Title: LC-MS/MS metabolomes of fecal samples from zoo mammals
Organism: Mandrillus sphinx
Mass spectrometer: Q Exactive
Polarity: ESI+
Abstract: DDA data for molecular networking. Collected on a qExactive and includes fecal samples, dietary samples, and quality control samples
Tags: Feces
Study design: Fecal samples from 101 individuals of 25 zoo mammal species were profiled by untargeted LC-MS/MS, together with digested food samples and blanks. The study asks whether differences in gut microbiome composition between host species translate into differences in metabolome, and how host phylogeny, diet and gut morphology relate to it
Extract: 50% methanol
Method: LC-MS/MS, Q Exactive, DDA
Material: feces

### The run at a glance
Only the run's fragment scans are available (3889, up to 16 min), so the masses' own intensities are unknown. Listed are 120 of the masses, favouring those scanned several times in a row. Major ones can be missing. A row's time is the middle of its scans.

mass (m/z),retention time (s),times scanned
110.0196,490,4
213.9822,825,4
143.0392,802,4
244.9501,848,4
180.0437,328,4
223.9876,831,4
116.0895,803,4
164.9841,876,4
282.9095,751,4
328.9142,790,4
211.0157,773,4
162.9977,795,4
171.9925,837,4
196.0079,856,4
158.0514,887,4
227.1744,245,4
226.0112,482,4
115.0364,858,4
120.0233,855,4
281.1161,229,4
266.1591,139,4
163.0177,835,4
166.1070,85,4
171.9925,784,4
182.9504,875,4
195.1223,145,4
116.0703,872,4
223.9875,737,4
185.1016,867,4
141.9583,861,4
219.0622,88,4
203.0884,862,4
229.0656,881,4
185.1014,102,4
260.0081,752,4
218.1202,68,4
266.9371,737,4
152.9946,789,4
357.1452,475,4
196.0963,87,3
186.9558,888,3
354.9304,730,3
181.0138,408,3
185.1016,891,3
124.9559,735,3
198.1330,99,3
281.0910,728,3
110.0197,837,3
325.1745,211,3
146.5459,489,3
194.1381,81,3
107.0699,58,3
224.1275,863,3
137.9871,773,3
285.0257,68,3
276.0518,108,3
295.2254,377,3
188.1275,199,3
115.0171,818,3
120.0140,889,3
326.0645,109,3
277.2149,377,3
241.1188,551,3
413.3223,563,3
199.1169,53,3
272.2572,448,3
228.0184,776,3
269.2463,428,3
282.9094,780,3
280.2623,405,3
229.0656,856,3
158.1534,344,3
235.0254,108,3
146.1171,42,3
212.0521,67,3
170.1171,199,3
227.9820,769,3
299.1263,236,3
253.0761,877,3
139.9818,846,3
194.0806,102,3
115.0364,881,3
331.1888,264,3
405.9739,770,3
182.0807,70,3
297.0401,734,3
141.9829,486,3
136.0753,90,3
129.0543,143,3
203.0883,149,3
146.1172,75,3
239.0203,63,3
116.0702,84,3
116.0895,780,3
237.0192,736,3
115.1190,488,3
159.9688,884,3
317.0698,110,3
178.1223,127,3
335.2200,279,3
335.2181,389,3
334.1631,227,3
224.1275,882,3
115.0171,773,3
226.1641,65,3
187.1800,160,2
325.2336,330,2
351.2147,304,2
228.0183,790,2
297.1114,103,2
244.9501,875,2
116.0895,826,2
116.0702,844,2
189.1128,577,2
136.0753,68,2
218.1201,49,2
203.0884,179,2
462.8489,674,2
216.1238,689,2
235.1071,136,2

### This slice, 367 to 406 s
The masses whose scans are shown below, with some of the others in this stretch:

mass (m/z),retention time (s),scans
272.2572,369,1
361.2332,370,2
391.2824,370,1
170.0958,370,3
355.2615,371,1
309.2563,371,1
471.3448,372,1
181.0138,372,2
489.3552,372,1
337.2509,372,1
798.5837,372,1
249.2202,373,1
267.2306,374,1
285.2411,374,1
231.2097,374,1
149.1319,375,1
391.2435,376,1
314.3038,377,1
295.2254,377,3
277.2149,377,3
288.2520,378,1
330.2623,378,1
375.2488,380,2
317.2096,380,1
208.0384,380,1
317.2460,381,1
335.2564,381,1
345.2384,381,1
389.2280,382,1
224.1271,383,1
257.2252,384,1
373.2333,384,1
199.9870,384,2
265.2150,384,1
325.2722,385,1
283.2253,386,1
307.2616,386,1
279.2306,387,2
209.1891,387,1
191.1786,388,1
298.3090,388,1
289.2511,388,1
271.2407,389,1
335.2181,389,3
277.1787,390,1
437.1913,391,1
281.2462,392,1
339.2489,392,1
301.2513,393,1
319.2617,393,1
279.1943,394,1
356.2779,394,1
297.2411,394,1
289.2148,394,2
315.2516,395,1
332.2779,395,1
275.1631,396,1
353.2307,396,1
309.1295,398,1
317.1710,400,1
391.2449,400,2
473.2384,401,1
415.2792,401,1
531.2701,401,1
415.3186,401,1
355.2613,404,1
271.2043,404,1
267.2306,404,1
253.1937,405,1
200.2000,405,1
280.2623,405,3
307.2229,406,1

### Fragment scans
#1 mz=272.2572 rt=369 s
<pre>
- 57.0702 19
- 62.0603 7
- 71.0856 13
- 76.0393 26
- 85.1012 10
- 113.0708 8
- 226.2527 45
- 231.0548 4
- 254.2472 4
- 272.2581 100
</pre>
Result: Tentatively 2-(tetradecylamino)acetic acid, CCCCCCCCCCCCCCNCC(=O)O or a related isomer (C16H33NO2, [M+H]+). (p = 0.50).
Peaks:
- 272.2581 precursor
- 254.2472 C16H32NO+ (loss of H2O)
- 226.2527 C15H32N+ (loss of CH2O2)
- 85.1012 C6H13+
- 76.0393 C2H6NO2+
- 71.0856 C5H11+
- 62.0603 C2H8NO+
- 57.0702 C4H9+

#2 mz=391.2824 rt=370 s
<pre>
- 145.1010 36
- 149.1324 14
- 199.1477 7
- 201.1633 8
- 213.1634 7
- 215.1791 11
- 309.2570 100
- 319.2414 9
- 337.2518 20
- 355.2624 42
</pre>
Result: Level 2: 12-Ketolithocholic acid | C24H38O4 | [M+H]+ | CC(CCC(=O)O)C1CCC2C3CCC4CC(O)CCC4(C)C3CC(=O)C12C.
Peaks:
- 355.2624 C24H35O2+ (loss of 2 H2O)
- 337.2518 C24H33O+ (loss of 3 H2O)
- 319.2414 C24H31+
- 309.2570 C23H33+
- 215.1791 C16H23+
- 213.1634 C16H21+
- 201.1633 C15H21+
- 199.1477 C15H19+
- 149.1324 C11H17+
- 145.1010 C11H13+

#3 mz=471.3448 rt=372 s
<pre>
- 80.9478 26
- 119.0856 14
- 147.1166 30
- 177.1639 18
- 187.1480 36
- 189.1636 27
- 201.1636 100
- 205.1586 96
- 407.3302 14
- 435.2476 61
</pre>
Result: Ion formula C30H47O4+; adduct and structure open. (p = 1.00). Likely class: Prenol lipids.
Peaks:
- 407.3302 C29H43O+ (loss of CH2O2 + H2O)
- 205.1586 C14H21O+
- 201.1636 C15H21+
- 189.1636 C14H21+
- 187.1480 C14H19+
- 177.1639 C13H21+
- 147.1166 C11H15+
- 119.0856 C9H11+

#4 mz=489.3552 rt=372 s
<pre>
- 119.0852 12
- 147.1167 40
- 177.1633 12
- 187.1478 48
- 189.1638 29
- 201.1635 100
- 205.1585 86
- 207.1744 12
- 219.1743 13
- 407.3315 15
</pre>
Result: Level 3: C30H48O5 | [M+H]+ | euscaphic acid or isomer | CC1CCC2(C(=O)O)CCC3(C)C(=CCC4C5(C)CC(O)C(O)C(C)(C)C5CCC43C)C2C1(C)O The spectrum does not separate it from arjunic acid (CC1(C)CCC2(C(=O)O)CCC3(C)C(=CCC4C5(C)CC(O)C(O)C(C)(C)C5CCC43C)C2C1O).
Peaks:
- 407.3315 C29H43O+
- 219.1743 C15H23O+
- 207.1744 C14H23O+
- 205.1585 C14H21O+
- 201.1635 C15H21+
- 189.1638 C14H21+
- 187.1478 C14H19+
- 177.1633 C13H21+
- 147.1167 C11H15+
- 119.0852 C9H11+

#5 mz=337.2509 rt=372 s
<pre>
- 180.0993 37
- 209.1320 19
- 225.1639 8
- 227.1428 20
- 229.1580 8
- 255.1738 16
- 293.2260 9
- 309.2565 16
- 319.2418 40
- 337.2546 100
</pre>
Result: Precursor loses H2O to 319.2418, CO to 309.2565. Formula: undetermined. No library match.

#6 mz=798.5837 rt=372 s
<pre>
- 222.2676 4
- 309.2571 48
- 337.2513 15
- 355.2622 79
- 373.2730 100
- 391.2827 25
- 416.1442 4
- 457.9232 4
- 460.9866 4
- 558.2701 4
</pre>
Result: Appears at about the same time as scan 2, and together they fit one molecule, C24H38O4, as [M+H]+ there and [2M+NH4]+ here. Likely 12-Ketolithocholic acid, CC(CCC(=O)O)C1CCC2C3CCC4CC(O)CCC4(C)C3CC(=O)C12C or a close isomer (C24H38O4, [2M+NH4]+). Another ion of the same compound would help confirm this. (p = 0.77).
Peaks:
- 391.2827 C24H39O4+
- 373.2730 C24H37O3+
- 355.2622 C24H35O2+
- 337.2513 C24H33O+
- 309.2571 C23H33+

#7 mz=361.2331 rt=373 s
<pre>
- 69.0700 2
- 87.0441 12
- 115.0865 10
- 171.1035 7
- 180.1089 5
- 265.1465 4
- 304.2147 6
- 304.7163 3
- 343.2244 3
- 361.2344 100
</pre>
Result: Tentative composition C20H34NaO4+. A better scan would help confirm this.

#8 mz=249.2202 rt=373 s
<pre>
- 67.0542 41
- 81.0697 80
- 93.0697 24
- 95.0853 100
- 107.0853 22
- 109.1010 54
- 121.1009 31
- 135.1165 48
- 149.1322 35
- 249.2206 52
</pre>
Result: Ion formula C17H29O+; adduct and structure open. (p = 1.00).
Peaks:
- 249.2206 precursor
- 149.1322 C11H17+
- 135.1165 C10H15+
- 121.1009 C9H13+
- 109.1010 C8H13+
- 107.0853 C8H11+
- 95.0853 C7H11+
- 93.0697 C7H9+
- 81.0697 C6H9+
- 67.0542 C5H7+

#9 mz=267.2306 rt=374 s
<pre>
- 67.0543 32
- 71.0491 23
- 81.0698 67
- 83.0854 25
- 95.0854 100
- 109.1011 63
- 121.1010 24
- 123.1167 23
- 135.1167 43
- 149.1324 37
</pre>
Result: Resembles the [M+H]+ spectrum of FA 20:2 (m/z 309.2788); the precursor differs by -C3H6. So [M+H]+ of C17H30O2. Likely change: C3H6 fewer (shorter chain). The link is tentative.
Peaks:
- 149.1324 C11H17+
- 135.1167 C10H15+
- 123.1167 C9H15+
- 121.1010 C9H13+
- 109.1011 C8H13+
- 95.0854 C7H11+
- 83.0854 C6H11+
- 81.0698 C6H9+
- 67.0543 C5H7+

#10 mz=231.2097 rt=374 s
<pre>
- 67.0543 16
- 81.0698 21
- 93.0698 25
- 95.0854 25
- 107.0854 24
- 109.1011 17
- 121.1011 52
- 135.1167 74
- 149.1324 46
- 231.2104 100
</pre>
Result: Elutes with scan 9, and the two masses fit one molecule, C17H30O2, as [M+H]+ there and [M+H-2H2O]+ here. That would make the ion C17H27+.
Peaks:
- 231.2104 precursor
- 149.1324 C11H17+ (loss of C6H10)
- 135.1167 C10H15+ (loss of C7H12)
- 121.1011 C9H13+
- 109.1011 C8H13+
- 107.0854 C8H11+
- 95.0854 C7H11+
- 93.0698 C7H9+
- 81.0698 C6H9+
- 67.0543 C5H7+
Structure candidates for C17H28O [M+H-H2O]+, most likely first:
- OC1(C2CCC3CCCCC3C2)C2CCCCC21 (0.09)
- 8-(cyclohepten-1-yl)spiro[4.5]decan-8-ol, OC1(C2=CCCCCC2)CCC2(CCCC2)CC1 (0.05)
- di(cycloocten-1-yl)methanol, OC(C1=CCCCCCC1)C1=CCCCCCC1 (0.04)
- other (0.82)

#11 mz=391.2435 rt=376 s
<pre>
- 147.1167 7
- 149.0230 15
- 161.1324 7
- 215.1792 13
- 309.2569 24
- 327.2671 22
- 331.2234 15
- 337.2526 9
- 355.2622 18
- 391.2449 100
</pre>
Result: C21H36NaO5+; most likely C21H36O5 as [M+Na]+. No structure assigned.

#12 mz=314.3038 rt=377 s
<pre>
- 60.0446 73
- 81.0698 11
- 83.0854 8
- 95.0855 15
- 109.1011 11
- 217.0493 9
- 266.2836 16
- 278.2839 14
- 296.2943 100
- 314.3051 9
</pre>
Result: C19H40NO2+; most likely C19H39NO2 as [M+H]+. No structure assigned. (p = 0.84). Likely class: Organooxygen compounds.
Peaks:
- 314.3051 precursor
- 296.2943 C19H38NO+ (loss of H2O)
- 278.2839 C19H36N+ (loss of 2 H2O)
- 266.2836 C18H36N+ (loss of CH4O2)
- 109.1011 C8H13+
- 95.0855 C7H11+
- 83.0854 C6H11+
- 81.0698 C6H9+
- 60.0446 C2H6NO+

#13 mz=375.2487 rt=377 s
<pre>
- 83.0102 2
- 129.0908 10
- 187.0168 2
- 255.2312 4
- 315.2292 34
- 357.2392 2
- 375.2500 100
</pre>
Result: Tentative composition C21H36NaO4+. (p = 0.86).
Peaks:
- 375.2500 precursor
- 357.2392 C21H34NaO3+ (loss of H2O)
- 315.2292 C19H32NaO2+ (loss of C2H4O2)
- 255.2312 C16H31O2+
- 129.0908 C7H13O2+
- 83.0102 C2H4NaO2+

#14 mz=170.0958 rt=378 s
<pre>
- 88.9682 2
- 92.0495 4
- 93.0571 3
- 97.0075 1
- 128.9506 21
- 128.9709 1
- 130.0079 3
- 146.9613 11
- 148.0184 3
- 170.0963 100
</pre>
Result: Tentative composition C12H12N+.

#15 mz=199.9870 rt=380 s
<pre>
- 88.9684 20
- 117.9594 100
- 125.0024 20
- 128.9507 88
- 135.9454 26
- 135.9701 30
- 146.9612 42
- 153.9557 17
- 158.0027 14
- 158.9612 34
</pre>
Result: Likely inorganic or metal-containing ion. (p = 0.80)

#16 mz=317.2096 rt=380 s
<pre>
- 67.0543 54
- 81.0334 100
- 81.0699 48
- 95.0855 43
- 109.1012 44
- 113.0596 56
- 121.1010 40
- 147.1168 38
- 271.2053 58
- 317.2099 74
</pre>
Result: Ion formula C20H29O3+; adduct and structure open. (p = 1.00).
Peaks:
- 317.2099 precursor
- 271.2053 C19H27O+ (loss of CH2O2)
- 147.1168 C11H15+
- 121.1010 C9H13+
- 113.0596 C6H9O2+
- 109.1012 C8H13+
- 95.0855 C7H11+
- 81.0699 C6H9+
- 81.0334 C5H5O+
- 67.0543 C5H7+

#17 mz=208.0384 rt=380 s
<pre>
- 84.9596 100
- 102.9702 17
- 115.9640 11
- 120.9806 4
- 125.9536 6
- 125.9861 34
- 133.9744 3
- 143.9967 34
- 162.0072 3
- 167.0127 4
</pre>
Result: Reads as calcium adduct ion (CaC7H10N3O2+). (p = 0.80)

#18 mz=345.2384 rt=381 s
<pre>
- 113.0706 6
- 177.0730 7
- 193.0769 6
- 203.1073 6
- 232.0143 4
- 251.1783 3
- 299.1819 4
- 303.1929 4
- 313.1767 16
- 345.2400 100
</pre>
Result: Precursor loses C3H6 to 303.1929. Small ions: 113.0706 C5H9N2O+. Formula: undetermined. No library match.

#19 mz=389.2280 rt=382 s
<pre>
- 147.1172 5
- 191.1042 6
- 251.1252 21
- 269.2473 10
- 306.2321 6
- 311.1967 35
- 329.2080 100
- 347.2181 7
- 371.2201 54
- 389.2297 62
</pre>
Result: C21H34NaO5+; most likely C21H34O5 as [M+Na]+. No structure assigned. (p = 0.85).
Peaks:
- 389.2297 precursor
- 371.2201 C21H32NaO4+ (loss of H2O)
- 347.2181 C19H32NaO4+ (loss of C2H2O)
- 329.2080 C19H30NaO3+ (loss of C2H4O2)
- 311.1967 C19H28NaO2+ (loss of C2H6O3)
- 269.2473 C17H33O2+
- 251.1252 C12H20NaO4+
- 191.1042 C10H16NaO2+
- 147.1172 C11H15+
Structure candidates for C21H34O5 [M+Na]+, most likely first:
- CCC=CCC(C=CC1OC1CCCCCCCC(=O)OC)OC(C)=O (0.16)
- other (0.84)

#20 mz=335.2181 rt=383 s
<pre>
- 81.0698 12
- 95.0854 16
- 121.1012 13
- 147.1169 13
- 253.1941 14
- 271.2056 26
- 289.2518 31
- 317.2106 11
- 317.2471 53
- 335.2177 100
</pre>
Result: Tentative composition C18H32NaO4+. A better scan would help confirm this.

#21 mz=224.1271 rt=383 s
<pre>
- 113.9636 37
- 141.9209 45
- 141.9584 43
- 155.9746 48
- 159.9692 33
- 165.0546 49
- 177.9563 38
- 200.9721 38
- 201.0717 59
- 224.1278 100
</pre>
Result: Tentative composition C12H18NO3+. The call may need more than this one scan. Some main peaks are unassigned, so the spectrum may be mixed.

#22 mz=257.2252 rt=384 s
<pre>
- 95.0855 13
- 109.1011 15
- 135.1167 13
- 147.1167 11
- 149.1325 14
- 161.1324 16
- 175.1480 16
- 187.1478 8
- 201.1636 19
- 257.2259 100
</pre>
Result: Ion formula C19H29+; adduct and structure open. (p = 1.00).
Peaks:
- 257.2259 precursor
- 201.1636 C15H21+ (loss of C4H8)
- 187.1478 C14H19+ (loss of C5H10)
- 175.1480 C13H19+ (loss of C6H10)
- 161.1324 C12H17+ (loss of C7H12)
- 149.1325 C11H17+
- 147.1167 C11H15+
- 135.1167 C10H15+
- 109.1011 C8H13+
- 95.0855 C7H11+

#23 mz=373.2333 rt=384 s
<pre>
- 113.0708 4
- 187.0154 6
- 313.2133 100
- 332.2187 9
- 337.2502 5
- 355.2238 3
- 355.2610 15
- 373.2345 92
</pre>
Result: Ion formula C21H34NaO4+; adduct and structure open. (p = 0.92).
Peaks:
- 373.2345 precursor
- 313.2133 C19H30NaO2+ (loss of C2H4O2)

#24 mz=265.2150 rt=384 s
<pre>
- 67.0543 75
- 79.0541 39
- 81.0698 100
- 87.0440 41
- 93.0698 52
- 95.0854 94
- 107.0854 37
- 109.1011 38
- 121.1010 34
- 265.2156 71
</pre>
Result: Ion formula C17H29O2+; adduct and structure open. (p = 1.00).
Peaks:
- 265.2156 precursor
- 121.1010 C9H13+
- 109.1011 C8H13+
- 107.0854 C8H11+
- 95.0854 C7H11+
- 93.0698 C7H9+
- 87.0440 C4H7O2+
- 81.0698 C6H9+
- 79.0541 C6H7+
- 67.0543 C5H7+

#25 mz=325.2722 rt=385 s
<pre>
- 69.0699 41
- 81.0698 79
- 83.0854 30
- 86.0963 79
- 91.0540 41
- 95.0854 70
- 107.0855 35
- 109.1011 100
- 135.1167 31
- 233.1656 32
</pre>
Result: Small ions: 135.1167 C10H15+, 109.1011 C8H13+, 107.0855 C8H11+, 95.0854 C7H11+, 91.0540 C7H7+, 86.0963 C5H12N+, 83.0854 C6H11+, 81.0698 C6H9+, 69.0699 C5H9+. Often a marker: 91.0540 (benzyl or tropylium), 86.0963 (leucine or isoleucine immonium); isomers are possible. Formula: undetermined. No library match.

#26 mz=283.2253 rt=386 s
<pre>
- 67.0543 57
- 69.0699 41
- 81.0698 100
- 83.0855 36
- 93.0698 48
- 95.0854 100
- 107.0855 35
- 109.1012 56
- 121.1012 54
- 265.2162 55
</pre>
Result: Level 3: related to FA 18:2, with +O -CH2 (+1.9793 Da). So [M+H]+ of C17H30O3. The formula is firmer than the structure.
Peaks:
- 121.1012 C9H13+
- 109.1012 C8H13+
- 107.0855 C8H11+
- 95.0854 C7H11+
- 93.0698 C7H9+
- 83.0855 C6H11+
- 81.0698 C6H9+
- 69.0699 C5H9+
- 67.0543 C5H7+

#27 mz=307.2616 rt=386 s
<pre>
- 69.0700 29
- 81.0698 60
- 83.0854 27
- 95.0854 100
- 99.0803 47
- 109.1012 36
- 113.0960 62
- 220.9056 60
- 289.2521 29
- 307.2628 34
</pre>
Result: Ion formula C20H35O2+; adduct and structure open. (p = 1.00).
Peaks:
- 307.2628 precursor
- 289.2521 C20H33O+ (loss of H2O)
- 113.0960 C7H13O+
- 109.1012 C8H13+
- 99.0803 C6H11O+
- 95.0854 C7H11+
- 83.0854 C6H11+
- 81.0698 C6H9+
- 69.0700 C5H9+

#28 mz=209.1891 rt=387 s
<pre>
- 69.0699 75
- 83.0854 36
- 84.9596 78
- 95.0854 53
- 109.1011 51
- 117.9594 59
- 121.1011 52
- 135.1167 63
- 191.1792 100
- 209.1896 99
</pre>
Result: C14H25O+; most likely C14H26O2 as [M+H-H2O]+. No structure assigned. (p = 0.86).
Peaks:
- 209.1896 precursor
- 191.1792 C14H23+ (loss of H2O)
- 135.1167 C10H15+ (loss of C4H10O)
- 121.1011 C9H13+ (loss of C5H12O)
- 109.1011 C8H13+
- 95.0854 C7H11+
- 83.0854 C6H11+
- 69.0699 C5H9+

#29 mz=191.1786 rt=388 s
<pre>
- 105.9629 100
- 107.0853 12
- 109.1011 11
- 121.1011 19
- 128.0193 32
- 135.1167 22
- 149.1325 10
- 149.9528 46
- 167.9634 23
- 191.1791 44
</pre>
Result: Tentative composition C14H23+. Some main peaks are unassigned, so the spectrum may be mixed.

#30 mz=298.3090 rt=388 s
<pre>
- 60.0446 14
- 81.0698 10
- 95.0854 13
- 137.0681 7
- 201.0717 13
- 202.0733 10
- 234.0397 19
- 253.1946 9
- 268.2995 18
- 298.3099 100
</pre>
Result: Ion formula C19H40NO+; adduct and structure open. (p = 0.97).
Peaks:
- 298.3099 precursor
- 268.2995 C18H38N+ (loss of CH2O)
- 95.0854 C7H11+
- 81.0698 C6H9+
- 60.0446 C2H6NO+

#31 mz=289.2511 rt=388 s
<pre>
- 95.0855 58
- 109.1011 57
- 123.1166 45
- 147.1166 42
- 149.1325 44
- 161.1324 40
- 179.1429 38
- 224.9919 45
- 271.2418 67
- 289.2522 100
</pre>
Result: Ion formula C20H33O+; adduct and structure open. (p = 1.00).
Peaks:
- 289.2522 precursor
- 271.2418 C20H31+ (loss of H2O)
- 179.1429 C12H19O+
- 161.1324 C12H17+
- 149.1325 C11H17+
- 147.1166 C11H15+
- 123.1166 C9H15+
- 109.1011 C8H13+
- 95.0855 C7H11+

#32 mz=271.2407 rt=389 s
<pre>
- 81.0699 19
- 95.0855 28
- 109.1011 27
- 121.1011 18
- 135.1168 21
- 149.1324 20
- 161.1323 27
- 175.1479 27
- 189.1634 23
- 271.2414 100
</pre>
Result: Ion formula C20H31+; adduct and structure open. (p = 1.00).
Peaks:
- 271.2414 precursor
- 189.1634 C14H21+ (loss of C6H10)
- 175.1479 C13H19+ (loss of C7H12)
- 161.1323 C12H17+
- 149.1324 C11H17+
- 135.1168 C10H15+
- 121.1011 C9H13+
- 109.1011 C8H13+
- 95.0855 C7H11+
- 81.0699 C6H9+

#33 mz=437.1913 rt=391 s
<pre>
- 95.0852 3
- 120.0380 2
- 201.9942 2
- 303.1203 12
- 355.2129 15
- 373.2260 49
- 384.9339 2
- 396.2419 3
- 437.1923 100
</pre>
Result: Tentative composition C24H30NaO6+. Another ion of the same compound would help confirm this.

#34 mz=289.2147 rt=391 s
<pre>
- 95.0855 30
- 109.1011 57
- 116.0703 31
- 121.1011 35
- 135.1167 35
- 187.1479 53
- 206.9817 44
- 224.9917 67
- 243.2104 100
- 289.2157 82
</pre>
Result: Ion formula C19H29O2+; adduct and structure open. (p = 1.00).
Peaks:
- 289.2157 precursor
- 243.2104 C18H27+ (loss of CH2O2)
- 187.1479 C14H19+
- 135.1167 C10H15+
- 121.1011 C9H13+
- 109.1011 C8H13+
- 95.0855 C7H11+

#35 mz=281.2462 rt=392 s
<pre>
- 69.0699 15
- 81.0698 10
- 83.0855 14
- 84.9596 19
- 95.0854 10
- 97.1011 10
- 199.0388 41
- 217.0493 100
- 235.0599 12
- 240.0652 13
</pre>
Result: Ion formula C18H33O2+; adduct and structure open. Some main peaks are unassigned, so the spectrum may be mixed.

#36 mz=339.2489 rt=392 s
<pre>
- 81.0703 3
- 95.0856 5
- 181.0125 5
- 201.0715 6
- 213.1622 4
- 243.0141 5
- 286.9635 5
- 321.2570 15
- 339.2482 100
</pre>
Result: Small ions: 95.0856 C7H11+, 81.0703 C6H9+. Formula: undetermined. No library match.

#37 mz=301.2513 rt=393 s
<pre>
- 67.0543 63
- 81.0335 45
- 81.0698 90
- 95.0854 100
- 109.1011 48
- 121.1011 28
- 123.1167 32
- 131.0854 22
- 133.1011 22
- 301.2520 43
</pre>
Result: Ion formula C21H33O+; adduct and structure open. (p = 0.99).
Peaks:
- 301.2520 precursor
- 133.1011 C10H13+
- 131.0854 C10H11+
- 123.1167 C9H15+
- 121.1011 C9H13+
- 109.1011 C8H13+
- 95.0854 C7H11+
- 81.0698 C6H9+
- 81.0335 C5H5O+
- 67.0543 C5H7+

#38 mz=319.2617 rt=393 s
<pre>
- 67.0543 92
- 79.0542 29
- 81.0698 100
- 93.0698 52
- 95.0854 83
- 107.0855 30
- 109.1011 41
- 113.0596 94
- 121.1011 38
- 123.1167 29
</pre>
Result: Ion formula C21H35O2+; adduct and structure open. (p = 1.00).
Peaks:
- 123.1167 C9H15+
- 121.1011 C9H13+
- 113.0596 C6H9O2+
- 109.1011 C8H13+
- 107.0855 C8H11+
- 95.0854 C7H11+
- 93.0698 C7H9+
- 81.0698 C6H9+
- 79.0542 C6H7+
- 67.0543 C5H7+

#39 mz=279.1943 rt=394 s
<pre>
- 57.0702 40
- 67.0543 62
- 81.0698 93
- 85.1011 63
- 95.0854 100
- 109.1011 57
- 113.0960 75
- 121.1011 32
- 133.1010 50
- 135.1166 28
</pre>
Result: Ion formula C17H27O3+; adduct and structure open. (p = 0.98).
Peaks:
- 135.1166 C10H15+
- 133.1010 C10H13+
- 121.1011 C9H13+
- 113.0960 C7H13O+
- 109.1011 C8H13+
- 95.0854 C7H11+
- 85.1011 C6H13+
- 81.0698 C6H9+
- 67.0543 C5H7+
- 57.0702 C4H9+

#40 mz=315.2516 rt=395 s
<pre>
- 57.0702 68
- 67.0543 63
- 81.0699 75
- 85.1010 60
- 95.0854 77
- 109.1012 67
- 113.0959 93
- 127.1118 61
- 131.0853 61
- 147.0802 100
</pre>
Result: Tentatively the lipid FA 18:1;O2 (C18H34O4, [M+H]+). (p = 0.65).
Peaks:
- 147.0802 C10H11O+
- 131.0853 C10H11+
- 127.1118 C8H15O+
- 113.0959 C7H13O+
- 109.1012 C8H13+
- 95.0854 C7H11+
- 85.1010 C6H13+
- 81.0699 C6H9+
- 67.0543 C5H7+
- 57.0702 C4H9+

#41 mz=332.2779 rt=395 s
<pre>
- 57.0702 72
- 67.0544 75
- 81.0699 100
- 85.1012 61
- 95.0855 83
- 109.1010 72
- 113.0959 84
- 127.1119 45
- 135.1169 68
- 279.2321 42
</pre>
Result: Comes out with scan 40, and the two masses fit one molecule, C18H34O4, as [M+H]+ there and [M+NH4]+ here. That would make the ion C18H38NO4+.
Peaks:
- 279.2321 C18H31O2+ (loss of 2 H2O + NH3)
- 135.1169 C10H15+
- 127.1119 C8H15O+
- 113.0959 C7H13O+
- 109.1010 C8H13+
- 95.0855 C7H11+
- 85.1012 C6H13+
- 81.0699 C6H9+
- 67.0544 C5H7+
- 57.0702 C4H9+

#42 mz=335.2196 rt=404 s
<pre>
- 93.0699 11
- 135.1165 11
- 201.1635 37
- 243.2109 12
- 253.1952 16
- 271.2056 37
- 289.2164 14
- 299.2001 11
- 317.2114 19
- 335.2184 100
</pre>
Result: Level 3: C20H30O4 | [M+H]+ | C=CC1(C)CC(O)C2(CCC3C(C)(C(=O)O)CCCC3(C)C2=O)C1 or isomer The spectrum does not separate it from 7-hydroxy-1,4a-dimethyl-9-oxo-7-propan-2-yl-2,3,4,4b,5,6,10,10a-octahydrophenanthrene-1-carboxylic acid (CC(C)C1(O)C=C2C(=O)CC3C(C)(C(=O)O)CCCC3(C)C2CC1).
Peaks:
- 335.2184 precursor
- 317.2114 C20H29O3+ (loss of H2O)
- 299.2001 C20H27O2+ (loss of 2 H2O)
- 289.2164 C19H29O2+ (loss of CH2O2)
- 271.2056 C19H27O+ (loss of CH2O2 + H2O)
- 253.1952 C19H25+
- 243.2109 C18H27+ (loss of C2H4O4)
- 201.1635 C15H21+
- 135.1165 C10H15+

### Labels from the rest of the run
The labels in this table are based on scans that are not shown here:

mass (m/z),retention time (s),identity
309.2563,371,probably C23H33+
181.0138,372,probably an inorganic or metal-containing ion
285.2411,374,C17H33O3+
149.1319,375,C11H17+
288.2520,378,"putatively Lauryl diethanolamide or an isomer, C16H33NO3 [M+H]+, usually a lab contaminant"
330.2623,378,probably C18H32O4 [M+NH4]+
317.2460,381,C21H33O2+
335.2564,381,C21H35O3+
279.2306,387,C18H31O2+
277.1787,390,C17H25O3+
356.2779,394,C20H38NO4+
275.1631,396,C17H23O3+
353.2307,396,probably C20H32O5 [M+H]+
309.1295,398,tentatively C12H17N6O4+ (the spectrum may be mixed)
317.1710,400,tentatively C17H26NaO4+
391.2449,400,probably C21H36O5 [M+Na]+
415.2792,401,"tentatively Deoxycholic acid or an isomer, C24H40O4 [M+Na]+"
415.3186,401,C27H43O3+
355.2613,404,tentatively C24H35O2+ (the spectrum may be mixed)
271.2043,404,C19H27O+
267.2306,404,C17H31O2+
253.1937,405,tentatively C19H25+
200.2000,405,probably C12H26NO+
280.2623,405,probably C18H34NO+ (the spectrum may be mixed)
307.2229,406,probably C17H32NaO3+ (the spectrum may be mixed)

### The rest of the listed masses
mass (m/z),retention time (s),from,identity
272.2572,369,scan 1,"tentatively 2-(tetradecylamino)acetic acid or an isomer, C16H33NO2 [M+H]+"
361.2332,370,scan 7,tentatively C20H34NaO4+
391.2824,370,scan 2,"putatively 12-Ketolithocholic acid, C24H38O4 [M+H]+"
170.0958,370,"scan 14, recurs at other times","tentatively C12H12N+ (perhaps background, or a peak's tail)"
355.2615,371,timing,probably [M+H-2H2O]+ of the molecule that gives 391.2824 (putatively 12-Ketolithocholic acid)
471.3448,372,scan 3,C30H47O4+
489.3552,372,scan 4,"tentatively euscaphic acid or an isomer, C30H48O5 [M+H]+"
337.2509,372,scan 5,unknown
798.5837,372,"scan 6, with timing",probably [2M+NH4]+ of the molecule that gives 391.2824 (putatively 12-Ketolithocholic acid)
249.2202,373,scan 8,C17H29O+
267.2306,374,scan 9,probably C17H30O2 [M+H]+
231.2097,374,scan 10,C17H27+
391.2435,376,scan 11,probably C21H36O5 [M+Na]+
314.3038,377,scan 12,probably C19H39NO2 [M+H]+
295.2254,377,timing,probably [M+H-H2O]+ of the molecule that gives 330.2623 (C18H32O4)
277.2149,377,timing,probably [M+H-2H2O]+ of the molecule that gives 330.2623 (C18H32O4)
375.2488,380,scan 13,tentatively C21H36NaO4+
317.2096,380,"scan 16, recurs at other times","C20H29O3+ (perhaps background, or a peak's tail)"
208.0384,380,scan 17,probably a calcium adduct ion
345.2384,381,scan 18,unknown
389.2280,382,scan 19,probably C21H34O5 [M+Na]+
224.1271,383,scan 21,tentatively C12H18NO3+ (the spectrum may be mixed)
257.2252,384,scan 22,C19H29+
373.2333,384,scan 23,C21H34NaO4+
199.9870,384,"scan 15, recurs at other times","probably an inorganic or metal-containing ion (perhaps background, or a peak's tail)"
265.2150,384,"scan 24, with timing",probably [M+H-H2O]+ of the molecule that gives 283.2253 (C17H30O3)
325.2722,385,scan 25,unknown
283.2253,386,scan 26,probably C17H30O3 [M+H]+
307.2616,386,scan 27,C20H35O2+
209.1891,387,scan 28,probably C14H26O2 [M+H-H2O]+
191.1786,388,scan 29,tentatively C14H23+ (the spectrum may be mixed)
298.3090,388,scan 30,C19H40NO+
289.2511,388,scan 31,C20H33O+
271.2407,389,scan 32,C20H31+
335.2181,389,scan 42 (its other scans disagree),"tentatively C=CC1(C)CC(O)C2(CCC3C(C)(C(=O)O)CCCC3(C)C2=O)C1 or an isomer, C20H30O4 [M+H]+"
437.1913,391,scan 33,tentatively C24H30NaO6+
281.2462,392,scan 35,probably C18H33O2+ (the spectrum may be mixed)
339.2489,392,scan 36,unknown
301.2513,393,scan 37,C21H33O+
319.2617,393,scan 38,C21H35O2+
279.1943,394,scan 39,C17H27O3+
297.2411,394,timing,probably [M+H-H2O]+ of the molecule that gives 315.2516 (tentatively FA 18:1;O2)
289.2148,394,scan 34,C19H29O2+
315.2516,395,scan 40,"tentatively FA 18:1;O2, C18H34O4 [M+H]+"
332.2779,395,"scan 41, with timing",probably [M+NH4]+ of the molecule that gives 315.2516 (tentatively FA 18:1;O2)
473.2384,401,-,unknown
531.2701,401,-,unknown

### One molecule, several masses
- At 370 s, 3 masses probably come from one molecule, putatively 12-Ketolithocholic acid (C24H38O4): 391.2824 [M+H]+, 355.2615 [M+H-2H2O]+ and 798.5837 [2M+NH4]+.
- At 378 s, 3 masses probably come from one molecule, C18H32O4: 330.2623 [M+NH4]+, 295.2254 [M+H-H2O]+ and 277.2149 [M+H-2H2O]+.
- At 386 s, 2 masses probably come from one molecule, C17H30O3: 283.2253 [M+H]+ and 265.2150 [M+H-H2O]+.
- At 395 s, 3 masses probably come from one molecule, tentatively FA 18:1;O2 (C18H34O4): 315.2516 [M+H]+, 332.2779 [M+NH4]+ and 297.2411 [M+H-H2O]+.